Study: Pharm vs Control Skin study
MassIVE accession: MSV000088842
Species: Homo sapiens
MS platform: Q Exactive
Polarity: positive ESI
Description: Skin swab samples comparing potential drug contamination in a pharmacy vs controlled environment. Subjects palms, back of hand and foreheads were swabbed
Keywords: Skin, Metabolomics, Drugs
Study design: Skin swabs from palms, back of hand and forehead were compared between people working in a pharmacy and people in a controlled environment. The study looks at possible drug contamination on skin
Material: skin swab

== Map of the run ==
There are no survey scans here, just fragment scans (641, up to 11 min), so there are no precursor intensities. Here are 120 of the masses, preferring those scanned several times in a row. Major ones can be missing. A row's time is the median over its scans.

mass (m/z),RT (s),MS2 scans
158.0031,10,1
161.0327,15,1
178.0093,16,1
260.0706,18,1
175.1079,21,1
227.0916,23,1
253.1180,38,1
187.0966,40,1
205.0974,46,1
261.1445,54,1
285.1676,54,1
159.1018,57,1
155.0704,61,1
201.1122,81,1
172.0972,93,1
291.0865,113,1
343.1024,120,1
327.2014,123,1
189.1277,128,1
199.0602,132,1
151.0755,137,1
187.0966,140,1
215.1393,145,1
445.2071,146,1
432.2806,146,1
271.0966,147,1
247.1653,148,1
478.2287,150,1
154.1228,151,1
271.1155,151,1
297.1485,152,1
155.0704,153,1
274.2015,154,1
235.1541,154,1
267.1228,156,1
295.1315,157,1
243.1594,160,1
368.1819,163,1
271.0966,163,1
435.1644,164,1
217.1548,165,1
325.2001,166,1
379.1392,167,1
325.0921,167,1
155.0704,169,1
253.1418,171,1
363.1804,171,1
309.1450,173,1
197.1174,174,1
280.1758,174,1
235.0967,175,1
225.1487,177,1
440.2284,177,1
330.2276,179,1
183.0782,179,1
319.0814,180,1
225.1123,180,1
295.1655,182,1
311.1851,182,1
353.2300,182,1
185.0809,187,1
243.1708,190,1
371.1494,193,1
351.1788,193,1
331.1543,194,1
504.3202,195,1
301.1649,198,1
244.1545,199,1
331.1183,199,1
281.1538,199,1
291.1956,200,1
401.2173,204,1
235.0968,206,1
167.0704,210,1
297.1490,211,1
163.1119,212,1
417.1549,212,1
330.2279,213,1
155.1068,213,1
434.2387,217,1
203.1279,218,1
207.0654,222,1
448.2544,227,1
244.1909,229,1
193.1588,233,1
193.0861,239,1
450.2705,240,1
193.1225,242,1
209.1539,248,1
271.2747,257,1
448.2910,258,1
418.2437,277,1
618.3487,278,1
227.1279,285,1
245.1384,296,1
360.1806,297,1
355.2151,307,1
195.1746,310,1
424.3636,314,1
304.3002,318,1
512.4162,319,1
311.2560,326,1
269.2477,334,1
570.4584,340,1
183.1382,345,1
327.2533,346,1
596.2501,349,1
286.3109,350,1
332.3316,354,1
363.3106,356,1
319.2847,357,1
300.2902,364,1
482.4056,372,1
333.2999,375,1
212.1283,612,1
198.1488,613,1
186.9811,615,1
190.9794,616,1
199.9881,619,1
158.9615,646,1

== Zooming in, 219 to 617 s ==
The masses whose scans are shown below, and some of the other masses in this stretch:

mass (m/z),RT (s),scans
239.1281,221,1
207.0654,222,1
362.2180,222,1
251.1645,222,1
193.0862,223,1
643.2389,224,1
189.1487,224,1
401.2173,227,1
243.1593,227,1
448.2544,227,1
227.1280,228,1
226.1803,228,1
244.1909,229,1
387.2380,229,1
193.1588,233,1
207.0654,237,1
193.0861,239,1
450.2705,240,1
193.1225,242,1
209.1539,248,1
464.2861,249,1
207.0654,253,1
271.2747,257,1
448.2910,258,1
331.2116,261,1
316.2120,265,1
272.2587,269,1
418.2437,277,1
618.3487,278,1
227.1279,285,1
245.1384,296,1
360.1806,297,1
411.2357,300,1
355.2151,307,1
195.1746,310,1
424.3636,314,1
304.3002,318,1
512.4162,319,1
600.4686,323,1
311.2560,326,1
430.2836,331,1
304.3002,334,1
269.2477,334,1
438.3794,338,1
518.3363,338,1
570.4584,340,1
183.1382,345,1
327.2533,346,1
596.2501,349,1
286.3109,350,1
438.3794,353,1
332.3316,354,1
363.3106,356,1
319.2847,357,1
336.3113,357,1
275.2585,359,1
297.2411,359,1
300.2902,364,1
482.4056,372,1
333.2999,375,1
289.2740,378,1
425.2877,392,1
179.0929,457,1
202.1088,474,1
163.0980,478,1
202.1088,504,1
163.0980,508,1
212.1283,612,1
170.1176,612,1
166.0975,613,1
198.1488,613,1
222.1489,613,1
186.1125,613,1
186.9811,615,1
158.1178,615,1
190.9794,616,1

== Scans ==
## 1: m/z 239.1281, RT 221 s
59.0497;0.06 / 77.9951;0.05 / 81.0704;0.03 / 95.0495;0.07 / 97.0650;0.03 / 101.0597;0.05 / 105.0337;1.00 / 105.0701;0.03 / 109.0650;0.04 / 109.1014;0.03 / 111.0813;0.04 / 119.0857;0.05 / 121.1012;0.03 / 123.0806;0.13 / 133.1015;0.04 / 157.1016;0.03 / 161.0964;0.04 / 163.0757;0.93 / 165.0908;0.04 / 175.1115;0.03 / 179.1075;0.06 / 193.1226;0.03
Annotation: Ion C13H19O4+, likely [M+H]+ of C13H18O4; structure open. Estimated probability 0.94. Likely class: Benzene and substituted derivatives.

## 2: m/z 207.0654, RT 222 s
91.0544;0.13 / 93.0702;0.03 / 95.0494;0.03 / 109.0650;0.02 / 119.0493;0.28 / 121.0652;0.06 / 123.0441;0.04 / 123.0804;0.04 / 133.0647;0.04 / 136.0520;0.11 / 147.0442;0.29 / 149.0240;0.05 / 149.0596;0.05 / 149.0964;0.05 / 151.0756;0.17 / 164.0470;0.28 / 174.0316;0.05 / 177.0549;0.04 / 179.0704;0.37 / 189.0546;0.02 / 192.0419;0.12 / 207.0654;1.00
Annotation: Ion C11H11O4+, likely [M+H]+ of C11H10O4; structure open. Estimated probability 0.95.

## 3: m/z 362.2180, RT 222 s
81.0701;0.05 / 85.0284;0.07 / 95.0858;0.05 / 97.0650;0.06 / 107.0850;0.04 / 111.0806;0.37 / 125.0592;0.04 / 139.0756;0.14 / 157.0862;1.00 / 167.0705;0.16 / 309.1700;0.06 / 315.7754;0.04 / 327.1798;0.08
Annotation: Ion C17H32NO7+, likely [M+NH4]+ of C17H28O7; structure open. Estimated probability 0.92.
Possible structures for C17H28O7 [M+NH4]+ (probability):
- Monic acid A, CC(=CC(=O)O)CC1OCC(CC2OC2C(C)C(C)O)C(O)C1O: 28%
- something else: 72%

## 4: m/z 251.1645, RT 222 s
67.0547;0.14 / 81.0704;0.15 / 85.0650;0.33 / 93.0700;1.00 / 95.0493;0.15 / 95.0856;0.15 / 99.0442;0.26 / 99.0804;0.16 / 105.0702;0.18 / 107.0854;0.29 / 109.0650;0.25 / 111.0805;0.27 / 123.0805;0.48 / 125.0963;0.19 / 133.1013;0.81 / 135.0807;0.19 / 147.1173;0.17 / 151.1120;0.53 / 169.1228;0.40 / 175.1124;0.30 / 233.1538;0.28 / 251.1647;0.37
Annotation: The ion is C15H23O3+. Estimated probability 1.00.

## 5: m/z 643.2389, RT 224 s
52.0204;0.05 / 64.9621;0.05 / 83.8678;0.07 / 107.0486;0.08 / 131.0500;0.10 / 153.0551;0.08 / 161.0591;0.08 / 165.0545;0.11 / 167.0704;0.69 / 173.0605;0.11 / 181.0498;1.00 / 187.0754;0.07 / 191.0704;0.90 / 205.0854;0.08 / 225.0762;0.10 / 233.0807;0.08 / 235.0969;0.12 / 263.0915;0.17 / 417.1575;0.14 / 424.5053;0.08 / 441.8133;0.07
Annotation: Level 3: C33H38O13 | [M+H]+ | HDPP-syringaresinol or isomer | c1c(C2OCC3C(c4cc(OC)c(OC(CO)C(=O)c5cc(OC)c(O)c(OC)c5)c(OC)c4)OCC23)cc(OC)c(O)c1OC

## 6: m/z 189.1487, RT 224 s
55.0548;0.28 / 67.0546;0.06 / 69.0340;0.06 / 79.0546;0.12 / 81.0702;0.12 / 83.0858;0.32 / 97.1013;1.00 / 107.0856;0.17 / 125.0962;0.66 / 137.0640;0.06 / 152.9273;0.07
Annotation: Ion C10H21O3+, likely [M+H]+ of C10H20O3; structure open. Estimated probability 0.95. Likely class: Fatty Acyls.

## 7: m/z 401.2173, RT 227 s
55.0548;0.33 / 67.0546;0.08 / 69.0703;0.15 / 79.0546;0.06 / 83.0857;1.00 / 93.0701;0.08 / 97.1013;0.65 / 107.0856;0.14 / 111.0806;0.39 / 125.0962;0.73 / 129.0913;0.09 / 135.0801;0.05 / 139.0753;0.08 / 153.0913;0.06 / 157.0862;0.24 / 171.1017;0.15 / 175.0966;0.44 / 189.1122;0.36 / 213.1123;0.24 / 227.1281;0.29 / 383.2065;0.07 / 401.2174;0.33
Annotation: Best ion formula, uncertain: C20H33O8+. Estimated probability 0.70.

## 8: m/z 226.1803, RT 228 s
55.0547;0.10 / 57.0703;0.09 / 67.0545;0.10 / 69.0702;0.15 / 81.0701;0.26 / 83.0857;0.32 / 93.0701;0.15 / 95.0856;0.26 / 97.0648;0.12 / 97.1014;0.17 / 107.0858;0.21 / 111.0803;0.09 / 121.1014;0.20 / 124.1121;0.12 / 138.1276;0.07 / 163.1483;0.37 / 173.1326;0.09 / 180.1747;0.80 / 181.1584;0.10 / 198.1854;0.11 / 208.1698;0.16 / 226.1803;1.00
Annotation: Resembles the [M+H-H2O]+ spectrum of FA 13:1;O2 (m/z 227.1642); the precursor differs by +HN -O. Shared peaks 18, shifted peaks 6. That gives C13H24NO2+. Likely change: O replaced by NH (such as acid to amide). The formula is firmer than the structure.

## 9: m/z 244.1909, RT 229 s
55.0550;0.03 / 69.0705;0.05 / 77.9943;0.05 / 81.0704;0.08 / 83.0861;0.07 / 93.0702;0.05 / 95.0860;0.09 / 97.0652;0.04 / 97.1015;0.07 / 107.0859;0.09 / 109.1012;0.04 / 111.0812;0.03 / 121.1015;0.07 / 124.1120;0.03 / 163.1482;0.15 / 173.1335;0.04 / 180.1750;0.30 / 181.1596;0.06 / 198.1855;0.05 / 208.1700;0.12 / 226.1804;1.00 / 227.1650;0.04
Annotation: Ion C13H26NO3+, likely [M+H]+ of C13H25NO3; structure open. Estimated probability 0.98.
Possible structures for C13H25NO3 [M+H]+ (probability):
- 13-amino-13-oxotridecanoic acid, NC(=O)CCCCCCCCCCCC(=O)O (in silico): 21%
- something else: 79%

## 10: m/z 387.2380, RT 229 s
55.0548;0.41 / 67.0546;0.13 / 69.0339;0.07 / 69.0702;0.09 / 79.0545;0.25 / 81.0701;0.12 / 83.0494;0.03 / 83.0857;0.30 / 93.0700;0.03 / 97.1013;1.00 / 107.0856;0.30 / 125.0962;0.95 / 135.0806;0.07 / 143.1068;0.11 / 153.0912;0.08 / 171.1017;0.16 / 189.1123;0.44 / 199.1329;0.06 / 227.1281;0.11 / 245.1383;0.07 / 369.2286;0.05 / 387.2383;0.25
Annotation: The ion is C20H35O7+. Estimated probability 1.00.

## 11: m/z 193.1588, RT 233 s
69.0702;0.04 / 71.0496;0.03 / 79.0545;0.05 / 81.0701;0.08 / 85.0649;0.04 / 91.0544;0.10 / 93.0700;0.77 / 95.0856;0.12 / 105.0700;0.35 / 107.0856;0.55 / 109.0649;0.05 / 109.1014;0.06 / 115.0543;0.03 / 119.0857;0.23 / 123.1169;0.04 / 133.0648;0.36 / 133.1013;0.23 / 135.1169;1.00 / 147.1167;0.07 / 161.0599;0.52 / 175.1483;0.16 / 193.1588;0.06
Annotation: The ion is C13H21O+. Estimated probability 1.00.

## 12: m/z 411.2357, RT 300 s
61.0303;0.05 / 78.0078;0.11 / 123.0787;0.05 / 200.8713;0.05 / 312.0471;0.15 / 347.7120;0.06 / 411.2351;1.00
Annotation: The ion is C20H36NaO7+. Another ion of the same compound would help confirm this.

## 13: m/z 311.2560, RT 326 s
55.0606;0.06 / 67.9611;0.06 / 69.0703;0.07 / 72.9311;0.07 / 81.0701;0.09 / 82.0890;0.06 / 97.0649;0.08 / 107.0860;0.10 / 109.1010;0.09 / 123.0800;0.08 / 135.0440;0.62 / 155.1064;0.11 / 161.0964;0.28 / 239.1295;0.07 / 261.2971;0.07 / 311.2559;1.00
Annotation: The ion is C17H36NaO3+. Another ion of the same compound would help confirm this.

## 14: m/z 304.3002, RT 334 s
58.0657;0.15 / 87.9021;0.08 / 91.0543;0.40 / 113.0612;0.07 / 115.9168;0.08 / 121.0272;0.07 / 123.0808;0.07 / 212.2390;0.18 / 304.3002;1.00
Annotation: The ion is C21H38N+. Estimated probability 0.98. Likely class: Benzene and substituted derivatives. A better scan would help confirm this.

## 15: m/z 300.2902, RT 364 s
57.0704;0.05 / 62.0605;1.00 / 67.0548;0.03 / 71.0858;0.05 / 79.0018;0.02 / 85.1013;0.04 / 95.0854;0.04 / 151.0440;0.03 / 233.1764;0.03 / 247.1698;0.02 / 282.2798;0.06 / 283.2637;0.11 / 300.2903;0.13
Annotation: C18H37NO2, seen as [M+H]+. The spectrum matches Palmitoylethanolamide, CCCCCCCCCCCCCCCC(=O)NCCO (MSI level 2). Chain isomers are possible. Belongs to Carboximidic acids and derivatives.

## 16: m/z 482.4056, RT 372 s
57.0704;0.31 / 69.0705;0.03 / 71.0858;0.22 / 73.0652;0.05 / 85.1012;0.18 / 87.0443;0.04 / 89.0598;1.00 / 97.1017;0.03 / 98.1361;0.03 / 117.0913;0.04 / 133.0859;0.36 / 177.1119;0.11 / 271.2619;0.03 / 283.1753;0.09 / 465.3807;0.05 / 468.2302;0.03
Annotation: Ion C25H56NO7+, likely [M+NH4]+ of C25H52O7; structure open. Estimated probability 0.99.

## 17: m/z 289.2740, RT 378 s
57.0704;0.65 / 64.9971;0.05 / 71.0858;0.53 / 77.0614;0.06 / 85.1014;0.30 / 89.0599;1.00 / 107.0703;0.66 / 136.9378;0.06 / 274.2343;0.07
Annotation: Ion C17H37O3+, likely [M+H]+ of C17H36O3; structure open. Estimated probability 0.99. Likely class: Organooxygen compounds.
Possible structures for C17H36O3 [M+H]+ (probability):
- 2-(2-tridecoxyethoxy)ethanol, CCCCCCCCCCCCCOCCOCCO: 27%
- something else: 73%

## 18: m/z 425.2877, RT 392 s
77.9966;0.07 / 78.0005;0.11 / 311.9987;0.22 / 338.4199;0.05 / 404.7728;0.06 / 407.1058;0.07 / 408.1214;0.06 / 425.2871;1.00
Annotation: Best ion formula, uncertain: C22H42NaO6+. Another ion of the same compound would help confirm this.

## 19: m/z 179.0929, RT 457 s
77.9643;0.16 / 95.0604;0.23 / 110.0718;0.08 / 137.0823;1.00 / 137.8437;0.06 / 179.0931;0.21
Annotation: Ion C8H11N4O+, likely [M+H]+ of C8H10N4O; structure open. Estimated probability 0.94.
Possible structures for C8H10N4O [M+H]+ (probability):
- 1-(6,7-dihydro-5H-pyrazino[2,3-c]pyridazin-8-yl)ethanone, CC(=O)N1CCNc2ccnnc21: 9%
- Cc1nc(N)nc2c1CCC(=O)N2: 5%
- Cc1cnnc2c1NC(=O)CCN2: 3%
- something else: 83%

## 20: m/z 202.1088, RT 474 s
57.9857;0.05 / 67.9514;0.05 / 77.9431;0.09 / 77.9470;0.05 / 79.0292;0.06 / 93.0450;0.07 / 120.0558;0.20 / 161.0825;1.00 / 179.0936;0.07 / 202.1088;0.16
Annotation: The ion is C10H12N5+. Estimated probability 0.99.

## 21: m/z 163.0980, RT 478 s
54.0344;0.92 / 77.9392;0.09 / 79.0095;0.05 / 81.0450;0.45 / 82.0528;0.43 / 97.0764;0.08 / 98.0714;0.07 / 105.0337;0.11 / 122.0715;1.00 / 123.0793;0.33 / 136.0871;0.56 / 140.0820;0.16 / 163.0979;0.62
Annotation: The ion is C8H11N4+. Estimated probability 1.00.

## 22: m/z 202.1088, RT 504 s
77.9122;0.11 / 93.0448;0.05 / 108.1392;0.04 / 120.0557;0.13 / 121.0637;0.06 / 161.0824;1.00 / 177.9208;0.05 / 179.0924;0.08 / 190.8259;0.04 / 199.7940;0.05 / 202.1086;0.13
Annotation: The ion is C10H12N5+. Estimated probability 1.00.

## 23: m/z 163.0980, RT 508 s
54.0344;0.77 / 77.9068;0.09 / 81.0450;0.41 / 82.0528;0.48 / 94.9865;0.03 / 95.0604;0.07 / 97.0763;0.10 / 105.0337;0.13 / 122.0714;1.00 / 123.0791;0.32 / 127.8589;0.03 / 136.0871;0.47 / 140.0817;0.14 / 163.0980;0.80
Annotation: The ion is C8H11N4+. Estimated probability 1.00.

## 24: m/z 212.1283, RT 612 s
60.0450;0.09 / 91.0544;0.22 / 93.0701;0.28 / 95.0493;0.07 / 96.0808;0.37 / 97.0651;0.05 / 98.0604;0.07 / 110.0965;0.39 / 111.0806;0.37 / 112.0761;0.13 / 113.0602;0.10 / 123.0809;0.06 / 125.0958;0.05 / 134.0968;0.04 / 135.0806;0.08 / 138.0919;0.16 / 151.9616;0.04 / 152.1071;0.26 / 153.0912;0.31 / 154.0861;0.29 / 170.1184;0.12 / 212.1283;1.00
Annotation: The ion is C11H18NO3+. Estimated probability 0.99.

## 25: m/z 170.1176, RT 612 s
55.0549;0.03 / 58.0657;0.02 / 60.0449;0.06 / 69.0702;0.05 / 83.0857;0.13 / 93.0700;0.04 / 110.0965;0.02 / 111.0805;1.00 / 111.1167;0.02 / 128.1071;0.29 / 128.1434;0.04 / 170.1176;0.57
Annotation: The ion is C9H16NO2+. Estimated probability 1.00.

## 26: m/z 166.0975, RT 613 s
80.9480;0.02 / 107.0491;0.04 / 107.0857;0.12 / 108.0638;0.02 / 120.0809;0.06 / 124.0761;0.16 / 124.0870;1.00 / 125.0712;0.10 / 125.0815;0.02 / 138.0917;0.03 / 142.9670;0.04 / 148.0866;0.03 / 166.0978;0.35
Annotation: The ion is C8H12N3O+. Estimated probability 0.99.

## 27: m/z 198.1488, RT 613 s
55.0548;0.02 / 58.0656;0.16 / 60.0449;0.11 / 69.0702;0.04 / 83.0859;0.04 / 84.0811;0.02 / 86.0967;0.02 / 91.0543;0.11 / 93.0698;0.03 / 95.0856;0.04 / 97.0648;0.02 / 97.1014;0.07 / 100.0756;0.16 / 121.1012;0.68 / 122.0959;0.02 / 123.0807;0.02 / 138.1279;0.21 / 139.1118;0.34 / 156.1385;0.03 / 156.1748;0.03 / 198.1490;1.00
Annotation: The ion is C11H20NO2+. Estimated probability 1.00.
Possible structures for C11H19NO2 [M+H]+ (probability):
- 1-acetyl-2,2,6,6-tetramethylpiperidin-4-one, CC(=O)N1C(C)(C)CC(=O)CC1(C)C: 16%
- N-[2-(4-oxocyclohexyl)propan-2-yl]acetamide, CC(=O)NC(C)(C)C1CCC(=O)CC1: 4%
- something else: 80%

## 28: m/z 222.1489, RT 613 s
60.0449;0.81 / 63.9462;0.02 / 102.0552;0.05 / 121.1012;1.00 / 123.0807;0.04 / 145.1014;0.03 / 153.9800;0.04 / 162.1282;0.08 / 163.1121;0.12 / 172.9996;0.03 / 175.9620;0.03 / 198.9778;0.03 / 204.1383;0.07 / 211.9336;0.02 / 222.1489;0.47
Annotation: The ion is C13H20NO2+. Estimated probability 0.99.

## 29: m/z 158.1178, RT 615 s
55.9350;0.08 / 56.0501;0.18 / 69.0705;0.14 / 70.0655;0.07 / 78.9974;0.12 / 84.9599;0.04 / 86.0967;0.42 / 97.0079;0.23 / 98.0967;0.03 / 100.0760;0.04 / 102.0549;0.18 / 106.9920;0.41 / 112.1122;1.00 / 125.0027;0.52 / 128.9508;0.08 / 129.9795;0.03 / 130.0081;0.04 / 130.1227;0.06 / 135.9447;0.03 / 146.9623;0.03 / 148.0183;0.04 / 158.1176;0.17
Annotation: The ion is C8H16NO2+. Estimated probability 0.99. Likely class: Carboxylic acids and derivatives.
Possible structures for C8H15NO2 [M+H]+ (probability):
- 2-aminooct-5-enoic acid, CCC=CCCC(N)C(=O)O: 27%
- 5-propylpyrrolidine-2-carboxylic acid, CCCC1CCC(C(=O)O)N1: 4%
- something else: 69%

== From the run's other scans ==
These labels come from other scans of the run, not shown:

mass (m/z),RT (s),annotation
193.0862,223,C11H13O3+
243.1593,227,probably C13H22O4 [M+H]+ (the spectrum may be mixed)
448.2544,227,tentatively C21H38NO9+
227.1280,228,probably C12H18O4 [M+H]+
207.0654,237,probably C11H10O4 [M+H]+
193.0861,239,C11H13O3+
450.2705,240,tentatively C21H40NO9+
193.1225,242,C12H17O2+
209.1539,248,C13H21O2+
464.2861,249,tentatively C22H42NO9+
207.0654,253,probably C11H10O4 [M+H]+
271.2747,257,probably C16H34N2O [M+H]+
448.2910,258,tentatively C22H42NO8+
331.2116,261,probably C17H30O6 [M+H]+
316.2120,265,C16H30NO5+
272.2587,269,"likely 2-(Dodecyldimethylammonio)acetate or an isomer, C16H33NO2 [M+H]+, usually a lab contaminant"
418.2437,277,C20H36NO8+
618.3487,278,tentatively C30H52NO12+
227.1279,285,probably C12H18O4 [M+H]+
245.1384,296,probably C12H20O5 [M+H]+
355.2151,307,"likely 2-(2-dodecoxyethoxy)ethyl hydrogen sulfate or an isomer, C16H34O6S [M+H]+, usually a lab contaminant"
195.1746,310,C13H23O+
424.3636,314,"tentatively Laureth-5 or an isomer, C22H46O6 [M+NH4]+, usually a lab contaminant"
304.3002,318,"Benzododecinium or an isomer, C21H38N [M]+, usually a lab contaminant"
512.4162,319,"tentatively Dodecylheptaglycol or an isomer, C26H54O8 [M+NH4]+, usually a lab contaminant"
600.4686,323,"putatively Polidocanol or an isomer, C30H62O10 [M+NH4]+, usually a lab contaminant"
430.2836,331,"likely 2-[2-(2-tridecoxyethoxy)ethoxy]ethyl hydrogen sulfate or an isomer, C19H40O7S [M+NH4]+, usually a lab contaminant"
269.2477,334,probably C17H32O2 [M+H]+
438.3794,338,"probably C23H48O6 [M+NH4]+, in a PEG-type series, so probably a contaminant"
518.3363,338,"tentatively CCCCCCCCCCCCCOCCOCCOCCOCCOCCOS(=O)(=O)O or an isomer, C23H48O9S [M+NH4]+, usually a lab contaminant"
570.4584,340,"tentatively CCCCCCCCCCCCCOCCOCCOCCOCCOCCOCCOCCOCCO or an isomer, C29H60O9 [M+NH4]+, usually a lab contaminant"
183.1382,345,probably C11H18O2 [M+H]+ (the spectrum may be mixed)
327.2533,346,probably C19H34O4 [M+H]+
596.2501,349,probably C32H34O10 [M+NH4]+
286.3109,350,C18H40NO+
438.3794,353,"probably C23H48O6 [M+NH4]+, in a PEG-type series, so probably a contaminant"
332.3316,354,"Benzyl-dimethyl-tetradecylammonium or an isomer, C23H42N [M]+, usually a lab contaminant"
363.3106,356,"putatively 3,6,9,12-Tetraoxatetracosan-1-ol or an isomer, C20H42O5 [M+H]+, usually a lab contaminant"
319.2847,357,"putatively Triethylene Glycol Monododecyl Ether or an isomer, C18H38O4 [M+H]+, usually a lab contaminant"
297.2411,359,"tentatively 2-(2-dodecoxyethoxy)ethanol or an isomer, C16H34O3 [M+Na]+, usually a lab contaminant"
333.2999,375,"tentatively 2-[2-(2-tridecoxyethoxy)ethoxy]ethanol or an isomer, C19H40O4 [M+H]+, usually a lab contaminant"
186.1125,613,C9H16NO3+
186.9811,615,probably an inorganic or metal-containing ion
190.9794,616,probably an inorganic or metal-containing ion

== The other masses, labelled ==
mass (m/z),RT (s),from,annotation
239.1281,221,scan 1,probably C13H18O4 [M+H]+
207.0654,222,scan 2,probably C11H10O4 [M+H]+
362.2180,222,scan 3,probably C17H28O7 [M+NH4]+
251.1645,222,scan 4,C15H23O3+
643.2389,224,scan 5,"tentatively HDPP-syringaresinol or an isomer, C33H38O13 [M+H]+"
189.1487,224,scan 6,probably C10H20O3 [M+H]+
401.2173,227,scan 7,tentatively C20H33O8+
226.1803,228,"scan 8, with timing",probably [M+H-H2O]+ of the molecule that gives 244.1909 (C13H25NO3)
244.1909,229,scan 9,probably C13H25NO3 [M+H]+
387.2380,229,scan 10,C20H35O7+
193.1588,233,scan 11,C13H21O+
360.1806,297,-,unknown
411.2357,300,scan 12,probably C20H36NaO7+
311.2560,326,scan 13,probably C17H36NaO3+
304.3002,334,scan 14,probably C21H38N+
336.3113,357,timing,"probably [M+NH4]+ of the molecule that gives 319.2847 (putatively Triethylene Glycol Monododecyl Ether or an isomer), usually a lab contaminant"
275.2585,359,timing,"probably [M+H]+ of the molecule that gives 297.2411 (tentatively 2-(2-dodecoxyethoxy)ethanol or an isomer), usually a lab contaminant"
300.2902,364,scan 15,"putatively Palmitoylethanolamide or an isomer, C18H37NO2 [M+H]+"
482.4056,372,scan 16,"probably C25H52O7 [M+NH4]+, in a PEG-type series, so probably a contaminant"
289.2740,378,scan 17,probably C17H36O3 [M+H]+
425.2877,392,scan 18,tentatively C22H42NaO6+
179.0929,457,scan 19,probably C8H10N4O [M+H]+
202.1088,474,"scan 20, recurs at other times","C10H12N5+ (perhaps background, or a peak's tail)"
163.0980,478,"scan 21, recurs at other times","C8H11N4+ (perhaps background, or a peak's tail)"
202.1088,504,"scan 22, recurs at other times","C10H12N5+ (perhaps background, or a peak's tail)"
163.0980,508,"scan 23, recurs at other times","C8H11N4+ (perhaps background, or a peak's tail)"
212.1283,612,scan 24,C11H18NO3+
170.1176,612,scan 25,C9H16NO2+
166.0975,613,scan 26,C8H12N3O+
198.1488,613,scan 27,C11H20NO2+
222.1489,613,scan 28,C13H20NO2+
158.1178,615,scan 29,C8H16NO2+

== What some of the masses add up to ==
- At 229 s, 2 masses probably come from one molecule, C13H25NO3: 244.1909 [M+H]+ and 226.1803 [M+H-H2O]+.
- At 357 s, 2 masses probably come from one molecule, putatively Triethylene Glycol Monododecyl Ether or an isomer (C18H38O4), usually a lab contaminant: 319.2847 [M+H]+ and 336.3113 [M+NH4]+.
- At 359 s, 2 masses probably come from one molecule, tentatively 2-(2-dodecoxyethoxy)ethanol or an isomer (C16H34O3), usually a lab contaminant: 297.2411 [M+Na]+ and 275.2585 [M+H]+.